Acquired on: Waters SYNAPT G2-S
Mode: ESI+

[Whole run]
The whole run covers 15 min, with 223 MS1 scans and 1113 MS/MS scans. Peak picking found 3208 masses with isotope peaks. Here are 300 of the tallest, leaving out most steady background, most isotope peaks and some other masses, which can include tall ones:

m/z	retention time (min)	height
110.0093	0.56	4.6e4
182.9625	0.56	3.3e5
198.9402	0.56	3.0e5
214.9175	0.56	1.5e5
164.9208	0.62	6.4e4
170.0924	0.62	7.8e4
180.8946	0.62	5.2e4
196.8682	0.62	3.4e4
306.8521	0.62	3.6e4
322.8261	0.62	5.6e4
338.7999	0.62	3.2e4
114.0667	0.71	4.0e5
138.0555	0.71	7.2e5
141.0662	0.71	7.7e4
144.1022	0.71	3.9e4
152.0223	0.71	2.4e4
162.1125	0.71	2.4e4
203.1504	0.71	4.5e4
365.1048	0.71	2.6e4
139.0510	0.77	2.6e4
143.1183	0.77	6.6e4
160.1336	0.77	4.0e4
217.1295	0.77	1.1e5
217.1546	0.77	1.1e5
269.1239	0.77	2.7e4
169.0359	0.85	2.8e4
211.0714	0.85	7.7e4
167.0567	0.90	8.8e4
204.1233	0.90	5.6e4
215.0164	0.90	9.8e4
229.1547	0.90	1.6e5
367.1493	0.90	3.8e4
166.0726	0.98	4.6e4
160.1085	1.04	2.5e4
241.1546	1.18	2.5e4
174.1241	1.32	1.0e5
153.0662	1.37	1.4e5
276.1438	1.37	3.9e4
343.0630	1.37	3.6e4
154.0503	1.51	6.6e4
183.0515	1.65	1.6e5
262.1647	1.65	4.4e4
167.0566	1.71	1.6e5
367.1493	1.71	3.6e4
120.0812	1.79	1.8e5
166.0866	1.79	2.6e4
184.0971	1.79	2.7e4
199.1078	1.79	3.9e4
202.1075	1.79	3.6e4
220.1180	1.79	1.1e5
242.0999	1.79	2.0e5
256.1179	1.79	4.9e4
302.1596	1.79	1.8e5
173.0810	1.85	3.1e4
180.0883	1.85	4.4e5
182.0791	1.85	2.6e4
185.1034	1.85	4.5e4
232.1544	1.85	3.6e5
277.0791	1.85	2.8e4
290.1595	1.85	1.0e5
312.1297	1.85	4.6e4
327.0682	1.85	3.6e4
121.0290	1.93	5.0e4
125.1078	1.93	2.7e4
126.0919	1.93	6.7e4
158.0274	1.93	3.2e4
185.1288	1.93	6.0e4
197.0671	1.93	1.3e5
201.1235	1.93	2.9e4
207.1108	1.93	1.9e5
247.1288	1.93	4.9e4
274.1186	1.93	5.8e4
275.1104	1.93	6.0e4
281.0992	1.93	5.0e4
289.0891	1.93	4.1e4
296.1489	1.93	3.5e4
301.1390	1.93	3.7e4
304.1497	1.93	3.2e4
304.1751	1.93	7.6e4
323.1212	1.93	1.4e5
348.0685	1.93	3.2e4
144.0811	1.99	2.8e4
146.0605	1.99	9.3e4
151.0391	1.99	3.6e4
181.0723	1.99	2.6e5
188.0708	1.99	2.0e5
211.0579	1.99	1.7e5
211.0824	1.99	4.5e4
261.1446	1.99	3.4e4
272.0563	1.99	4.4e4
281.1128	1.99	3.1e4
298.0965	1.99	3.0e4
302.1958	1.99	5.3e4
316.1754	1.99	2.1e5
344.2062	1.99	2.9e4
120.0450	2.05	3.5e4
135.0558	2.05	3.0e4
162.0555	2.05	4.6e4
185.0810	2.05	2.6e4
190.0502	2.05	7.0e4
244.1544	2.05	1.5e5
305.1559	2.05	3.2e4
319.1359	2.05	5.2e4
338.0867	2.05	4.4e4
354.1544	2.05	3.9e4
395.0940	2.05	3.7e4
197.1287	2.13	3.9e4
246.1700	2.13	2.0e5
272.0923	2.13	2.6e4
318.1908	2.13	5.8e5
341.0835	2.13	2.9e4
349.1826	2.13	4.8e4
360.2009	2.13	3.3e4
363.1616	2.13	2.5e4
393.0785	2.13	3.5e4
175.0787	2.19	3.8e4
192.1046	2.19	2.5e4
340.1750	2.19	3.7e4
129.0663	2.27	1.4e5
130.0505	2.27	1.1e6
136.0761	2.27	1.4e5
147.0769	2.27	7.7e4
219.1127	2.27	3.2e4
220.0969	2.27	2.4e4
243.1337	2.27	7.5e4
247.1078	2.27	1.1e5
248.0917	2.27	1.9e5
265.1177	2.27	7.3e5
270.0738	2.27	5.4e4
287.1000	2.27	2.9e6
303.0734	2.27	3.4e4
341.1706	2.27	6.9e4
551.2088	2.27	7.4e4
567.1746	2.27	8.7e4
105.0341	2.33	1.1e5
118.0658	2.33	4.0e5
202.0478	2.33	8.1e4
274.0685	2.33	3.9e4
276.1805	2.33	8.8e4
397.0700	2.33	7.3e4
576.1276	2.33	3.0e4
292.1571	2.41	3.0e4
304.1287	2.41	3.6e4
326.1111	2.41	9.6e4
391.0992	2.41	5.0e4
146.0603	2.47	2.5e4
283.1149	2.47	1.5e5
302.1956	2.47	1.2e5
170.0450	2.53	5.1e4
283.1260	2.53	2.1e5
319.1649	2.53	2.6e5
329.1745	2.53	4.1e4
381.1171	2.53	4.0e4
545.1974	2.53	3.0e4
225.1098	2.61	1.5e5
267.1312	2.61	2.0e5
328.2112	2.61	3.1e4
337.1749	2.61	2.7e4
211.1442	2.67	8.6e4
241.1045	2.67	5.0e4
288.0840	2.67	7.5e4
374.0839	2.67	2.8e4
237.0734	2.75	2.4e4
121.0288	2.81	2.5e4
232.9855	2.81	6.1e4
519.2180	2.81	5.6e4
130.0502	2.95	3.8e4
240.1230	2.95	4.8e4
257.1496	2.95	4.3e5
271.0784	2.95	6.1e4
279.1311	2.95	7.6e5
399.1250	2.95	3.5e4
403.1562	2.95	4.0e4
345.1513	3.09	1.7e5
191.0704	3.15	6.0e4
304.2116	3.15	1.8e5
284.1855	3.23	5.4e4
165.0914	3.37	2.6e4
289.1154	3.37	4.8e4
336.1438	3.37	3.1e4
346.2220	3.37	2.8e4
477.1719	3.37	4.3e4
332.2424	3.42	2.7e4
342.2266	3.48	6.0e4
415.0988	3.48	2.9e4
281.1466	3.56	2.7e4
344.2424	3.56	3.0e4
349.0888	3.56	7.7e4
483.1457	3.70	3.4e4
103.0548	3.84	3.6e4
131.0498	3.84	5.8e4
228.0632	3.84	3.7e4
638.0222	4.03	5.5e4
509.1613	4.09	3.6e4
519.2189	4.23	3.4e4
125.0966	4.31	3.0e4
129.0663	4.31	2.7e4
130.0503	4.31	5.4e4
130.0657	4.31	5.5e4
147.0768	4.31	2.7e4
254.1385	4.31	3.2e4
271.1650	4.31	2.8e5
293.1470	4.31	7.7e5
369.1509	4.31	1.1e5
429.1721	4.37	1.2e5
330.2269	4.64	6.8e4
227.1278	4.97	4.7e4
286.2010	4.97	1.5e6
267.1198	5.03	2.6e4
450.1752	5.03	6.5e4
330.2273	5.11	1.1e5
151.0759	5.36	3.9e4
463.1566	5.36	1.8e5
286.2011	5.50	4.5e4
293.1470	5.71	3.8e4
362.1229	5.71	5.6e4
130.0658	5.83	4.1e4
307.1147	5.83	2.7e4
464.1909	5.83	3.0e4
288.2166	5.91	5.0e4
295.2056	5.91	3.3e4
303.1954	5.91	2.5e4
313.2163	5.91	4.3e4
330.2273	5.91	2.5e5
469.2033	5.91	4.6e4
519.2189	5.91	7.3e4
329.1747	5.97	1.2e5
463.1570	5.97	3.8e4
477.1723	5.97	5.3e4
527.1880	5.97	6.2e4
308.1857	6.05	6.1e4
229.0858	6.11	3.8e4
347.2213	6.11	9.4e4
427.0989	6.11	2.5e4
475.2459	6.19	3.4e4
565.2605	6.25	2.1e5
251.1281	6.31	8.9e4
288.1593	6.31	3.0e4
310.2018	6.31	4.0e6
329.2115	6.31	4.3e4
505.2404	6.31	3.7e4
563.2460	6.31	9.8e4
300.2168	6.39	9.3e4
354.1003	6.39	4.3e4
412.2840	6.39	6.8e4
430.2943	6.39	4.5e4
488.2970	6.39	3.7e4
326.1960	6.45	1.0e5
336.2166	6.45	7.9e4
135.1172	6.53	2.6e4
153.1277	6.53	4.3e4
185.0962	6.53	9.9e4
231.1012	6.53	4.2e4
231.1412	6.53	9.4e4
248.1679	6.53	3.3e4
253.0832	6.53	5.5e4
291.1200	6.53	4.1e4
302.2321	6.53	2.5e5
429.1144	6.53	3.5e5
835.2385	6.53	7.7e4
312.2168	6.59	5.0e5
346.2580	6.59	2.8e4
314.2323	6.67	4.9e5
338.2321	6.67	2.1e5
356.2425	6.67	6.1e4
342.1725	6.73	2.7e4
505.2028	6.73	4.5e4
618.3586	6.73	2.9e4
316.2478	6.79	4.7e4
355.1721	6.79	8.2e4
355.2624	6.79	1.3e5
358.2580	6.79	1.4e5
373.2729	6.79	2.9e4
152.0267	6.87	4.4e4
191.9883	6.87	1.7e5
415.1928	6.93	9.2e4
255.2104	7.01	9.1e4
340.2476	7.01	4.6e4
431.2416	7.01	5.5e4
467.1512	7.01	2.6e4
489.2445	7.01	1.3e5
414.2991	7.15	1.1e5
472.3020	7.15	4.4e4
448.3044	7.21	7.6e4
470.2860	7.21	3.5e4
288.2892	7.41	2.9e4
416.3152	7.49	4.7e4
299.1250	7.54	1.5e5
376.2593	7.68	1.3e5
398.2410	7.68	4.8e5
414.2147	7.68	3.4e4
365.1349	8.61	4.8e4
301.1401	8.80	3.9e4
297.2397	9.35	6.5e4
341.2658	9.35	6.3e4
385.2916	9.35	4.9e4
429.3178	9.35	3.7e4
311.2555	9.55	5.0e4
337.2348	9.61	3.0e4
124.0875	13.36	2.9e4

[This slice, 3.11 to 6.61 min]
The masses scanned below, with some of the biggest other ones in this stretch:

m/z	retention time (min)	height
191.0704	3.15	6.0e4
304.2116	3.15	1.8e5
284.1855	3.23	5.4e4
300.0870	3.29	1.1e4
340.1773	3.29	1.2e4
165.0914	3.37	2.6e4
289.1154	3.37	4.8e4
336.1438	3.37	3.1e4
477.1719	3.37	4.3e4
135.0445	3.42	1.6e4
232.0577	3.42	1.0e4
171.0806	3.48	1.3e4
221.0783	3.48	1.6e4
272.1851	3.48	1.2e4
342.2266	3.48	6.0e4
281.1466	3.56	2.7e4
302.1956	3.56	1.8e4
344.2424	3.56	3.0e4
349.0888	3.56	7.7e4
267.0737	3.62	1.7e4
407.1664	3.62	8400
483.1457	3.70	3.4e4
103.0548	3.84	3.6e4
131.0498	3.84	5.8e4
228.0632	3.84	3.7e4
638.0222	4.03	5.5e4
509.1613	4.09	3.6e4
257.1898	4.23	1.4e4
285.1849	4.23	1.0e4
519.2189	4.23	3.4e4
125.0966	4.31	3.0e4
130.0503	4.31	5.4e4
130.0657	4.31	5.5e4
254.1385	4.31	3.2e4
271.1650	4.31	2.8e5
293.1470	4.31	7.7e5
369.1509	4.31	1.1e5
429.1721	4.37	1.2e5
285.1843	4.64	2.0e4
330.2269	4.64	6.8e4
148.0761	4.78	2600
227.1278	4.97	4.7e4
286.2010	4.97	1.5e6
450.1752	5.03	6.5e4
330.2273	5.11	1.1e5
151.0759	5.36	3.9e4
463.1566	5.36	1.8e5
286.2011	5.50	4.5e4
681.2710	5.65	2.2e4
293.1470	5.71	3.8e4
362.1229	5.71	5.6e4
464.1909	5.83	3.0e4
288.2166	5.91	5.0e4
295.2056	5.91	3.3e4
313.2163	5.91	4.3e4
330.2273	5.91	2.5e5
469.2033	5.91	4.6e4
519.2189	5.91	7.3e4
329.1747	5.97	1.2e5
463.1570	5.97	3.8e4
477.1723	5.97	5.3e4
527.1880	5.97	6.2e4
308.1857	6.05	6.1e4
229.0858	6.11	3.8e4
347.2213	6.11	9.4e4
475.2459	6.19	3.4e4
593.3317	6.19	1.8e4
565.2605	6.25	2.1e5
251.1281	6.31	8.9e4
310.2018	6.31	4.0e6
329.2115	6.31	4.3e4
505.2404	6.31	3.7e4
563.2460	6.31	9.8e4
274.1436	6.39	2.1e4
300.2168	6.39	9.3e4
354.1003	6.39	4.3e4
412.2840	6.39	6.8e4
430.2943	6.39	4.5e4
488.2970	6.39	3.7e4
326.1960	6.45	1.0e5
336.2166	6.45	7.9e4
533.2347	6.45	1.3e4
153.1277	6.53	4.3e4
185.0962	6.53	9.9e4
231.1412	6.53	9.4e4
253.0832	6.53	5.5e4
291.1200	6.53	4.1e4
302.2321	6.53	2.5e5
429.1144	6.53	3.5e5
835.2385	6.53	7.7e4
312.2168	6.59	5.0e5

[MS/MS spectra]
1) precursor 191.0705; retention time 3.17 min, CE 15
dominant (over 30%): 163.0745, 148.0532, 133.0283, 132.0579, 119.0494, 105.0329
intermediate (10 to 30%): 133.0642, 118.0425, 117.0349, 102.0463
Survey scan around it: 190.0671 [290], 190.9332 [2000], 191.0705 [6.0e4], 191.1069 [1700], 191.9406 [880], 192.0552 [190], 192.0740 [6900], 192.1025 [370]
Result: The ion is C11H11O3+.
Peaks:
  105.0329: C7H5O+
  117.0349: C8H5O+
  119.0494: C8H7O+
  133.0283: C8H5O2+
  163.0745: C10H11O2+

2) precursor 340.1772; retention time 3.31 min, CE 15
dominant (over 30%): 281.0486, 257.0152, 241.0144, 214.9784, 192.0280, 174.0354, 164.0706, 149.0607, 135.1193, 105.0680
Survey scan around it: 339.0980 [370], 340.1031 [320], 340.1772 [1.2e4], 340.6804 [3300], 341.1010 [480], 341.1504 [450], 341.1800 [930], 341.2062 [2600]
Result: Unassigned.

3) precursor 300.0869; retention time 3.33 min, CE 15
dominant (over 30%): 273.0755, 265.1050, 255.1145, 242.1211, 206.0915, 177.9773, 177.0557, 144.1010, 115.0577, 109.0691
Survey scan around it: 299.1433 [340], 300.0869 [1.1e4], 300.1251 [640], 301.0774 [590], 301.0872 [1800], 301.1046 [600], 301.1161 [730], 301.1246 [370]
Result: Losses from the precursor: HCN to 273.0755.

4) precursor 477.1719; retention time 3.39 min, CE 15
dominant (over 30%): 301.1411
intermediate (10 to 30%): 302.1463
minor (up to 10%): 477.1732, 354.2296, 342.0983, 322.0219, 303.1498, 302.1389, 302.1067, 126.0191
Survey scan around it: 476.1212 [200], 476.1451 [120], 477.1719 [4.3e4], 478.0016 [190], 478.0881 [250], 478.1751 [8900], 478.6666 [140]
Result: [M+Na]+ of C22H30O10; a weak lead is alpha-CEHC glucuronide, Cc1c(C)c2c(c(C)c1OC1OC(C(=O)O)C(O)C(O)C1O)CCC(C)(CCC(=O)O)O2 or something close to it.
Peaks:
  301.1411: C16H22NaO4+
  477.1732: C22H30NaO10+ (precursor)
Structure candidates for C22H30O10 [M+Na]+, most likely first:
  alpha-CEHC glucuronide, Cc1c(C)c2c(c(C)c1OC1OC(C(=O)O)C(O)C(O)C1O)CCC(C)(CCC(=O)O)O2, p=0.16
  none of these, p=0.84

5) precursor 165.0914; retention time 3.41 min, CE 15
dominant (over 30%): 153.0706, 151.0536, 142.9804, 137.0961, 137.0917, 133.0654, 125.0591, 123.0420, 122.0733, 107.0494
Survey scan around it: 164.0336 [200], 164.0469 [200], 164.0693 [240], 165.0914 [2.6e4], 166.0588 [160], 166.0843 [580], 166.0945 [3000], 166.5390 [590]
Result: Tentative composition C10H13O2+.
Peaks:
  107.0494: C7H7O+
  125.0591: C7H9O2+
  133.0654: C9H9O+
  137.0961: C9H13O+
Structure candidates for C10H12O2 [M+H]+, most likely first:
  4,5-di(ethylidene)-3-methoxycyclopent-2-en-1-one, CC=C1C(=O)C=C(OC)C1=CC, p=0.08
  9-methoxybicyclo[4.2.1]nona-2,4-dien-7-one, COC1C2C=CC=CC1C(=O)C2, p=0.03
  none of these, p=0.89

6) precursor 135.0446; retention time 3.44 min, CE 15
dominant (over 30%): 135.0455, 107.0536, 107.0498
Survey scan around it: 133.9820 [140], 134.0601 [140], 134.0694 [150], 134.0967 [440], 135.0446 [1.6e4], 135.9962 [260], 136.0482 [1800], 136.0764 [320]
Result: The ion is C8H7O2+. A better scan would help confirm this.
Peaks:
  107.0498: C7H7O+
  135.0455: C8H7O2+ (precursor)
Structure candidates for C8H6O2 [M+H]+, most likely first:
  Phthalaldehyde, O=Cc1ccccc1C=O, p=0.26
  none of these, p=0.74

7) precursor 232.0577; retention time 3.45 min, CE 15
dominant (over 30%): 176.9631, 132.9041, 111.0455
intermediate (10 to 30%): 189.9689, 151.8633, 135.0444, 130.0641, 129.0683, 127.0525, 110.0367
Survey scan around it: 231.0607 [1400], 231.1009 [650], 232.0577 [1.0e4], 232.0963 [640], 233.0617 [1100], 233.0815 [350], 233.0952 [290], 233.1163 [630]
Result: Tentative composition C10H11NNaO4+. This ion alone may not settle the call. Some main peaks are unassigned, so the spectrum may be mixed.

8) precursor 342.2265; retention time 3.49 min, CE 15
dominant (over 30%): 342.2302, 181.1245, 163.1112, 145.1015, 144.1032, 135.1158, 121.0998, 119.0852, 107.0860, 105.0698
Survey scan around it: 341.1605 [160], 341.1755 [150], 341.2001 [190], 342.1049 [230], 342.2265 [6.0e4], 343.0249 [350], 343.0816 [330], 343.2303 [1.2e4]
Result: Tentative composition C18H32NO5+.
Peaks:
  105.0698: C8H9+
  107.0860: C8H11+
  119.0852: C9H11+
  135.1158: C10H15+
  144.1032: C7H14NO2+
  145.1015: C11H13+
  163.1112: C11H15O+
  342.2302: C18H32NO5+ (precursor)

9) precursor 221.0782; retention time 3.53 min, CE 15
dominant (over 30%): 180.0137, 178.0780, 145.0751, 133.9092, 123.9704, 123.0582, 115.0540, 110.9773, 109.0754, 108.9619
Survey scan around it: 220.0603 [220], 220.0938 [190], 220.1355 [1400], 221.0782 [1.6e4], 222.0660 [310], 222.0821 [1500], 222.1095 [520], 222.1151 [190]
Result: Tentative composition C10H14NaO4+. This ion alone may not settle the call. Some main peaks are unassigned, so the spectrum may be mixed.

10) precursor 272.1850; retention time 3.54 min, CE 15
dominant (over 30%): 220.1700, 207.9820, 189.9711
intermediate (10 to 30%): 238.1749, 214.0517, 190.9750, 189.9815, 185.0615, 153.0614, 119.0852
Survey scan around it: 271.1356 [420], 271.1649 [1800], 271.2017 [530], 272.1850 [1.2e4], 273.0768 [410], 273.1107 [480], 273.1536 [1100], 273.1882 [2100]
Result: Unknown.

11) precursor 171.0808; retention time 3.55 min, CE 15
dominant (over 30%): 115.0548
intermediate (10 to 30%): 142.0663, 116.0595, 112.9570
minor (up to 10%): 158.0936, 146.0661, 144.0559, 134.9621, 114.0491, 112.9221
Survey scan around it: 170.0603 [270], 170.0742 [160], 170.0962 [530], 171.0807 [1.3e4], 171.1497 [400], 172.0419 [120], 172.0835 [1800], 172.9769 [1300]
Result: Ion C12H11O+, likely [M+H]+ of C12H10O; structure open.
Peaks:
  115.0548: C9H7+
Structure candidates for C12H10O [M+H]+, most likely first:
  2-phenylphenate tetrahydrate, Oc1ccccc1-c1ccccc1, p=0.08
  4-Phenylphenol, Oc1ccc(-c2ccccc2)cc1, p=0.06
  none of these, p=0.86

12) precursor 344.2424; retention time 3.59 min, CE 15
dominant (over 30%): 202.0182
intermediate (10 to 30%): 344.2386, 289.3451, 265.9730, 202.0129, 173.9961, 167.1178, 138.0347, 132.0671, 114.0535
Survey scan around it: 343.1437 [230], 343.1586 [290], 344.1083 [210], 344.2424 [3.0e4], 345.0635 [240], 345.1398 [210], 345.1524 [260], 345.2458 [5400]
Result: Unassigned.

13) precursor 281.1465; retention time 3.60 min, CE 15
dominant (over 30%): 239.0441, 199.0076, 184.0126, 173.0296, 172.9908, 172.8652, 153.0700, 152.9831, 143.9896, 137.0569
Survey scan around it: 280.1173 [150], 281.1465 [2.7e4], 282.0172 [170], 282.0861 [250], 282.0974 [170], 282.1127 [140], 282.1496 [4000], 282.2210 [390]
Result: Tentative composition C12H22N2NaO4+. This ion alone may not settle the call. Some main peaks are unassigned, so the spectrum may be mixed.

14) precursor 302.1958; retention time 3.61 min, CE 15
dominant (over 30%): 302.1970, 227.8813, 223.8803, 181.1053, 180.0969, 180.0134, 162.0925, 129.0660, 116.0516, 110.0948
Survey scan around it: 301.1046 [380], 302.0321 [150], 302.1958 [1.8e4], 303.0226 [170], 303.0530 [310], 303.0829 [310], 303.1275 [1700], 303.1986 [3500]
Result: Tentative composition C15H28NO5+. This ion alone may not settle the call. Some main peaks are unassigned, so the spectrum may be mixed.

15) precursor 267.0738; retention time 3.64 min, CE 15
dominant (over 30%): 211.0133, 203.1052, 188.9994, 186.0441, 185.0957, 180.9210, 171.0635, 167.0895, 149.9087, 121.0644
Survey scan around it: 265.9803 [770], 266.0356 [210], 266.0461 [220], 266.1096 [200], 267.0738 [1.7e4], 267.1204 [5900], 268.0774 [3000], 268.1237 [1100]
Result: Tentative composition C13H12N2NaO3+. A better scan would help confirm this. Some main peaks are unassigned, so the spectrum may be mixed.

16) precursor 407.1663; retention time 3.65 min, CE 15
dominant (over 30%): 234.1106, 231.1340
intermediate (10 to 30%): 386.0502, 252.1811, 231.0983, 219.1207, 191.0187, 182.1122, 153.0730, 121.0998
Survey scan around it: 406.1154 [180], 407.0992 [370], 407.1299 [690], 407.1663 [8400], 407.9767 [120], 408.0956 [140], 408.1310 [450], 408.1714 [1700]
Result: Losses from the precursor: C6H8O6 to 231.1340.

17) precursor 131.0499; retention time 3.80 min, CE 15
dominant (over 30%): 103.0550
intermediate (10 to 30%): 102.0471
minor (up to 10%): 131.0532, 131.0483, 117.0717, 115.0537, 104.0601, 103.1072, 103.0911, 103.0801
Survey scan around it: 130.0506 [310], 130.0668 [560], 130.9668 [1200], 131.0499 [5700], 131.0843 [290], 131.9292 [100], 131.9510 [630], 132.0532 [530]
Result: The ion is C9H7O+.
Peaks:
  103.0550: C8H7+
  131.0483: C9H7O+ (precursor)
Structure candidates for C9H8O2 [M+H-H2O]+, most likely first:
  Cinnamic acid, O=C(O)C=Cc1ccccc1, p=0.20
  none of these, p=0.80

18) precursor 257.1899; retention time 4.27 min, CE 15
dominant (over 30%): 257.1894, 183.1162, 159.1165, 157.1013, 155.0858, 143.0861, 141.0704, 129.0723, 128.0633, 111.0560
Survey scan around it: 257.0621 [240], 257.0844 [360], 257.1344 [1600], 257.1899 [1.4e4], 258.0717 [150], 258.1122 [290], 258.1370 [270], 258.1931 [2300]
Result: The ion is C18H25O+.
Peaks:
  141.0704: C11H9+
  143.0861: C11H11+
  155.0858: C12H11+
  157.1013: C12H13+
  159.1165: C12H15+
  183.1162: C14H15+
  257.1894: C18H25O+ (precursor)

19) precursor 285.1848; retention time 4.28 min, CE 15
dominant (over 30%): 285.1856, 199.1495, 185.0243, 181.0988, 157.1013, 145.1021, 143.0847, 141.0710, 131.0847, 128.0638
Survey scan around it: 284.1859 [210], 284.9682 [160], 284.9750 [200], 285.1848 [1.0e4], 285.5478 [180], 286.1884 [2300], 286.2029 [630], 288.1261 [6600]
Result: The ion is C19H25O2+.
Peaks:
  131.0847: C10H11+
  141.0710: C11H9+
  143.0847: C11H11+
  145.1021: C11H13+
  157.1013: C12H13+
  199.1495: C15H19+
  285.1856: C19H25O2+ (precursor)

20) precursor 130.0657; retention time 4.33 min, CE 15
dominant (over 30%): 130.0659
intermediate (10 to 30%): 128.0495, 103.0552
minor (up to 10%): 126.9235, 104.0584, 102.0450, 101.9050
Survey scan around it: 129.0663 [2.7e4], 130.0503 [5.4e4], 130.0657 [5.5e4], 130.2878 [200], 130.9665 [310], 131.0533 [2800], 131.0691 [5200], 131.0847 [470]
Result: The ion is C9H8N+.
Peaks:
  103.0552: C8H7+
  130.0659: C9H8N+ (precursor)

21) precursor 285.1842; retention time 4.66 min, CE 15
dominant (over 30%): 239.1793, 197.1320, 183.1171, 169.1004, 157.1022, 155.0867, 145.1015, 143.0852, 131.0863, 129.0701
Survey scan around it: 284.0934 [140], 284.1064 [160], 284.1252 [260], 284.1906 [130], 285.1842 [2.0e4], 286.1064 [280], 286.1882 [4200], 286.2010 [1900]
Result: The ion is C19H25O2+.
Peaks:
  129.0701: C10H9+
  131.0863: C10H11+
  143.0852: C11H11+
  145.1015: C11H13+
  155.0867: C12H11+
  157.1022: C12H13+
  169.1004: C13H13+
  183.1171: C14H15+
  197.1320: C15H17+
  239.1793: C18H23+

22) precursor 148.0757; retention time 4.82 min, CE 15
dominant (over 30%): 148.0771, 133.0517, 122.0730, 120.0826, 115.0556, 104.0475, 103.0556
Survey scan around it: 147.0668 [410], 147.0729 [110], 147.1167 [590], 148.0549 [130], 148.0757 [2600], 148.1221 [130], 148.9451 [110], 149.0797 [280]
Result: Ion C9H10NO+, likely [M+H]+ of C9H9NO; structure open.
Peaks:
  103.0556: C8H7+
  148.0771: C9H10NO+ (precursor)
Structure candidates for C9H9NO [M+H]+, most likely first:
  3-methyl-2-oxindole, CC1C(O)=Nc2ccccc21, p=0.15
  6-methyl-1-benzofuran-3-amine, Cc1ccc2c(N)coc2c1, p=0.04
  none of these, p=0.81

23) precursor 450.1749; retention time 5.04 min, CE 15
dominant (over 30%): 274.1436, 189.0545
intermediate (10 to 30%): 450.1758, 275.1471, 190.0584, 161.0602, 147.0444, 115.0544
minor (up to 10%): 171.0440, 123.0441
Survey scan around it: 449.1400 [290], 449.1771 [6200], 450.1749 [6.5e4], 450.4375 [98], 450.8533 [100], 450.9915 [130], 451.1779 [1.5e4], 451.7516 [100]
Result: Ion C22H28NO9+, likely [M+H]+ of C22H27NO9; structure open. Likely class: Organooxygen compounds.
Peaks:
  115.0544: C9H7+
  123.0441: C7H7O2+
  147.0444: C9H7O2+
  161.0602: C10H9O2+
  171.0440: C11H7O2+
  189.0545: C11H9O3+
  274.1436: C16H20NO3+
  450.1758: C22H28NO9+ (precursor)
Structure candidates for C22H27NO9 [M+H]+, most likely first:
  O=C(O)C1OC(Oc2cc(C=CC=CC(=O)N3CCCCC3)ccc2O)C(O)C(O)C1O, p=0.17
  O=C(O)C1OC(Oc2ccc(C=CC=CC(=O)N3CCCCC3)cc2O)C(O)C(O)C1O (in silico), p=0.06
  none of these, p=0.77

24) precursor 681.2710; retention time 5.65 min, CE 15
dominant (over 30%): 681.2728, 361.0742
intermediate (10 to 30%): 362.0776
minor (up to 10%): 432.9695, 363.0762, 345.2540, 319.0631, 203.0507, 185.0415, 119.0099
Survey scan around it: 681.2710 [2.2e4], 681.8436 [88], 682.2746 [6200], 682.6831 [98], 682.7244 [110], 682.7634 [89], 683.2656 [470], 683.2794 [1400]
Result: Ranked ion formulas (unconfirmed): C28H45N2O17+ 0.10.

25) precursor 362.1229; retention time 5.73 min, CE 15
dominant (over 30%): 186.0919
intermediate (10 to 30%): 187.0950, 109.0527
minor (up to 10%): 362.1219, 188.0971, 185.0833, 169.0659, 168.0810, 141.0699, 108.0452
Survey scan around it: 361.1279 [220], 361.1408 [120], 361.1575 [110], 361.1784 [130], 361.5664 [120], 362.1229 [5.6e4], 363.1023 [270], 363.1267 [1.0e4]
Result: Ion C18H20NO7+, likely [M+H]+ of C18H19NO7; structure open. Likely class: Organooxygen compounds.
Peaks:
  108.0452: C6H6NO+
  186.0919: C12H12NO+
  362.1219: C18H20NO7+ (precursor)
Structure candidates for C18H19NO7 [M+H]+, most likely first:
  O=C(O)C1OC(Oc2ccc(Nc3ccccc3)cc2)C(O)C(O)C1O (in silico), p=0.19
  none of these, p=0.81

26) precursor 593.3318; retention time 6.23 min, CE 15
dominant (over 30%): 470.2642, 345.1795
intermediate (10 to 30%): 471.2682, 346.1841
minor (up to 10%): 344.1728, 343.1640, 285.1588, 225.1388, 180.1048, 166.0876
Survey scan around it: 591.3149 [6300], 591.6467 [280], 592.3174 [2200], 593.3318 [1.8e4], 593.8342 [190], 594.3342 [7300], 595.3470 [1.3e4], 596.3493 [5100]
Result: Ion C33H45N4O6+, likely [M+H]+ of C33H44N4O6; structure open. Likely class: Tetrapyrroles and derivatives.
Peaks:
  166.0876: C9H12NO2+
  285.1588: C17H21N2O2+
  470.2642: C26H36N3O5+
Structure candidates for C33H44N4O6 [M+H]+, most likely first:
  Urobilinogen, CCC1=C(C)C(Cc2[nH]c(Cc3[nH]c(CC4NC(=O)C(C)=C4CC)c(C)c3CCC(=O)O)c(CCC(=O)O)c2C)NC1=O, p=0.49
  CCC1=C(C)C(Cc2[nH]c(Cc3[nH]c(CC4NC(=O)C(CC)=C4C)c(C)c3CCC(=O)O)c(CCC(=O)O)c2C)NC1=O, p=0.03
  CCC=C(C)C(Cc1[nH]c(C=C2N=C(CC3NC(=O)C(C)=C3CC)C(C)=C2CCC(=O)O)c(CCC(=O)O)c1C)NC=O, p=0.03
  none of these, p=0.45

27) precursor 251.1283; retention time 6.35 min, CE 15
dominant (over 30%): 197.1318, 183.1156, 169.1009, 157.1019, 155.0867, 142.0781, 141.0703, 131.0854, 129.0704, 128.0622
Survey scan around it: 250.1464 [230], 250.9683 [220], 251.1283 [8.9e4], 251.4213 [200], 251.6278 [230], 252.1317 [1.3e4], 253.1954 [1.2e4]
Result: The ion is C14H19O4+.
Peaks:
  129.0704: C10H9+
  131.0854: C10H11+
  141.0703: C11H9+
  155.0867: C12H11+
  157.1019: C12H13+
  169.1009: C13H13+

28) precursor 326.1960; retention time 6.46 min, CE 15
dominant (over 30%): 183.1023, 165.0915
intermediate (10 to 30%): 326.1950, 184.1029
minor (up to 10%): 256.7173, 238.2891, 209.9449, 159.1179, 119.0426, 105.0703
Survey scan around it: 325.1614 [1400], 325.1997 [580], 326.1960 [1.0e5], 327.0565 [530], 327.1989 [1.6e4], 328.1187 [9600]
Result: Tentative composition C17H28NO5+.
Peaks:
  105.0703: C8H9+
  159.1179: C12H15+
  165.0915: C10H13O2+
  183.1023: C10H15O3+
  326.1950: C17H28NO5+ (precursor)

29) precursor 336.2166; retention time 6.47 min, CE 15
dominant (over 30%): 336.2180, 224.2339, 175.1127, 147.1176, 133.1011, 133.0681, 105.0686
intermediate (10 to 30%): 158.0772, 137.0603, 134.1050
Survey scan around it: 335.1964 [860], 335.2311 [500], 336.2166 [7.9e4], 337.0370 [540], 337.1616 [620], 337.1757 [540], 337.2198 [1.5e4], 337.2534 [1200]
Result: The ion is C19H30NO4+. A better scan would help confirm this.

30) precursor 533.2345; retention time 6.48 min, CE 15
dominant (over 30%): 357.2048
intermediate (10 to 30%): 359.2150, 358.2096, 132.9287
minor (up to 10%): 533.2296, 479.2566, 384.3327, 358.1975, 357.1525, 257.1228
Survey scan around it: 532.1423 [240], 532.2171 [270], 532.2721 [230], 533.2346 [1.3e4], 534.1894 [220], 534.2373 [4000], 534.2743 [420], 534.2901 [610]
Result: Tentative composition C26H38NaO10+.
Peaks:
  257.1228: C9H21O8+
  357.2048: C20H30NaO4+

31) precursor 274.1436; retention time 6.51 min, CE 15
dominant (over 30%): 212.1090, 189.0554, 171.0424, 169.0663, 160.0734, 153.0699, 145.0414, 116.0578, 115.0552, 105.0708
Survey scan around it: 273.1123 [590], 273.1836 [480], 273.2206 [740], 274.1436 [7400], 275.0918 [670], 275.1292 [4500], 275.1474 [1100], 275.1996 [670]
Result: Tentative composition C16H20NO3+.

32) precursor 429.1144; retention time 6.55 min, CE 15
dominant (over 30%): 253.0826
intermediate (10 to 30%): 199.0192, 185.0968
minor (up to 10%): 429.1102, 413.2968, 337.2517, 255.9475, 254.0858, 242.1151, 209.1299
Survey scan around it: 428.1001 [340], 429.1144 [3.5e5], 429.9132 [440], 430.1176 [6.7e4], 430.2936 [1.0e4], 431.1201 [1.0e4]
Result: Tentative composition C20H22NaO9+. A better scan would help confirm this.
Peaks:
  185.0968: C13H13O+
  253.0826: C14H14NaO3+

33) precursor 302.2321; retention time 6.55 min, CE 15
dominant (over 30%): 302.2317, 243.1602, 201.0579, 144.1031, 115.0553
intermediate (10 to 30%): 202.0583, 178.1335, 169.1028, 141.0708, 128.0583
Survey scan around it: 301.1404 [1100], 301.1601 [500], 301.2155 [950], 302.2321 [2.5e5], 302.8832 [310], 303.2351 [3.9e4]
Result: Tentative composition C16H32NO4+. A better scan would help confirm this.

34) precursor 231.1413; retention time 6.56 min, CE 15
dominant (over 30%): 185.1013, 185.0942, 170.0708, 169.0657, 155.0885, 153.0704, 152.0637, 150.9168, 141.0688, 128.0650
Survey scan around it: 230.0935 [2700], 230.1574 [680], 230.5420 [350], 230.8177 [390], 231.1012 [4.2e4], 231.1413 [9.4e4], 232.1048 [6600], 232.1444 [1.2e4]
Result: No annotation.

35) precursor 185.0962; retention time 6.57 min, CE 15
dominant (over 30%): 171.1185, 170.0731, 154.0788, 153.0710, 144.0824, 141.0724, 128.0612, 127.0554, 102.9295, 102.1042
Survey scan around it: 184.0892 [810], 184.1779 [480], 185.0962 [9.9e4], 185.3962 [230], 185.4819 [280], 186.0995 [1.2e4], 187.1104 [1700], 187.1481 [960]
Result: Appears at about the same time as scan 32, whose fragments include this mass, so it may be a piece formed before the scan. Without that clue: Tentative composition C13H13O+. Some main peaks are unassigned, so the spectrum may be mixed.

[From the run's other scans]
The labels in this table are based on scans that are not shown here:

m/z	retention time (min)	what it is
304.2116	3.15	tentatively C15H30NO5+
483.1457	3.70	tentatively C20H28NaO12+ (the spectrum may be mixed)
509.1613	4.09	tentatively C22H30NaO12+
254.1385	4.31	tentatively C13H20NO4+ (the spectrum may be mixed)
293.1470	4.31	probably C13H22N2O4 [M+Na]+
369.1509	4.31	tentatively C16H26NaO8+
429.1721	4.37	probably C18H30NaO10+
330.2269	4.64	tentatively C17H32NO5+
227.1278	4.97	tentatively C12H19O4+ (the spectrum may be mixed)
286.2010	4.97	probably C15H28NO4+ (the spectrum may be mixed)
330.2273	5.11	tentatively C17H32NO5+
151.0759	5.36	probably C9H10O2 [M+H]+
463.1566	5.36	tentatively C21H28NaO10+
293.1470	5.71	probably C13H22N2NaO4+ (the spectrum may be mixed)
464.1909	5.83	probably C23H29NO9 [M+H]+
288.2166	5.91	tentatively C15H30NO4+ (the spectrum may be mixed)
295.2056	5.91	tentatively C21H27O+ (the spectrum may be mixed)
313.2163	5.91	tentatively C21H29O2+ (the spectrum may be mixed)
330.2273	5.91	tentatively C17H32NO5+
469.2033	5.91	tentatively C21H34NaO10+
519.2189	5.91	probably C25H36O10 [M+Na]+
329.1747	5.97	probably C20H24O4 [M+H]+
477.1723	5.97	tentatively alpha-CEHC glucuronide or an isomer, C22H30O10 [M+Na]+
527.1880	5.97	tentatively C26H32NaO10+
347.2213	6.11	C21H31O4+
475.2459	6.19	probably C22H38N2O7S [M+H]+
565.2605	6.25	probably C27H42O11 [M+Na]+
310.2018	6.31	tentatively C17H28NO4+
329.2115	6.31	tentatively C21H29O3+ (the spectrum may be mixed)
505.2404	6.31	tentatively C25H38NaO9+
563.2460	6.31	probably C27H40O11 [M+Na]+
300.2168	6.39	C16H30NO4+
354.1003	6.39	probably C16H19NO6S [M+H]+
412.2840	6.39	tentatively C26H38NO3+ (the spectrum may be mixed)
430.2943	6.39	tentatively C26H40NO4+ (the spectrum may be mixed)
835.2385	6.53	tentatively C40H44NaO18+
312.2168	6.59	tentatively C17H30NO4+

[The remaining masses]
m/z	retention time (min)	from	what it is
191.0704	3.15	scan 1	C11H11O3+
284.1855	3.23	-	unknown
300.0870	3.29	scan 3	unknown
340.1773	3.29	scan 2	unknown
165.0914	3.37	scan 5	tentatively C10H13O2+
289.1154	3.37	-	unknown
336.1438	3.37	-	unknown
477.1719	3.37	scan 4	tentatively alpha-CEHC glucuronide or an isomer, C22H30O10 [M+Na]+
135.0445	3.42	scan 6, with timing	C8H7O2+, probably an in-source fragment of the molecule that gives 232.0577 (tentatively C10H11NNaO4+)
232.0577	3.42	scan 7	tentatively C10H11NNaO4+ (the spectrum may be mixed)
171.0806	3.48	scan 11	probably C12H10O [M+H]+
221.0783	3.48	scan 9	tentatively C10H14NaO4+ (the spectrum may be mixed)
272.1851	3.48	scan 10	unknown
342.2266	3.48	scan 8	tentatively C18H32NO5+
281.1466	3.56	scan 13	tentatively C12H22N2NaO4+ (the spectrum may be mixed)
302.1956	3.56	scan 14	tentatively C15H28NO5+ (the spectrum may be mixed)
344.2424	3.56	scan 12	unknown
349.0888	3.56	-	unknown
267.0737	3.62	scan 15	tentatively C13H12N2NaO3+ (the spectrum may be mixed)
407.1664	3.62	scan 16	unknown
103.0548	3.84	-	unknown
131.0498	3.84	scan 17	C9H7O+
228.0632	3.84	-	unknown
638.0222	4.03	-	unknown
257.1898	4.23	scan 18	C18H25O+
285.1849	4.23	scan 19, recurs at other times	C19H25O2+ (perhaps background, or a peak's tail)
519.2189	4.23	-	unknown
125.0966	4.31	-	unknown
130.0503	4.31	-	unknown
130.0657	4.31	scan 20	C9H8N+
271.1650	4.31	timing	probably [M+H]+ of the molecule that gives 293.1470 (C13H22N2O4)
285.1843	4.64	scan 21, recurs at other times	C19H25O2+ (perhaps background, or a peak's tail)
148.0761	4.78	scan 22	probably C9H9NO [M+H]+
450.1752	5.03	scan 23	probably C22H27NO9 [M+H]+
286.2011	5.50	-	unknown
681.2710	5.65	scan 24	unknown
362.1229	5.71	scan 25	probably C18H19NO7 [M+H]+
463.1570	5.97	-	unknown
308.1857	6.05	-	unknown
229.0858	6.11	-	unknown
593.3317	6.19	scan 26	probably C33H44N4O6 [M+H]+
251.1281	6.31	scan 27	C14H19O4+
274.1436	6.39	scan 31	tentatively C16H20NO3+
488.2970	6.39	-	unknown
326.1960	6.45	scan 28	tentatively C17H28NO5+
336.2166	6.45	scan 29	probably C19H30NO4+
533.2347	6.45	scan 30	tentatively C26H38NaO10+
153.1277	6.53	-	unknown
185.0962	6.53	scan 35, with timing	C13H13O+, probably an in-source fragment of the molecule that gives 429.1144 (tentatively C20H22NaO9+)
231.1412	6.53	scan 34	unknown
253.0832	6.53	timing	probably an in-source fragment of the molecule that gives 429.1144 (tentatively C20H22NaO9+)
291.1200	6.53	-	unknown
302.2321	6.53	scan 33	tentatively C16H32NO4+
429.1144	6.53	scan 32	tentatively C20H22NaO9+

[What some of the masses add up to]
- At 4.31 min, 2 masses probably come from one molecule, C13H22N2O4: 293.1470 [M+Na]+ and 271.1650 [M+H]+.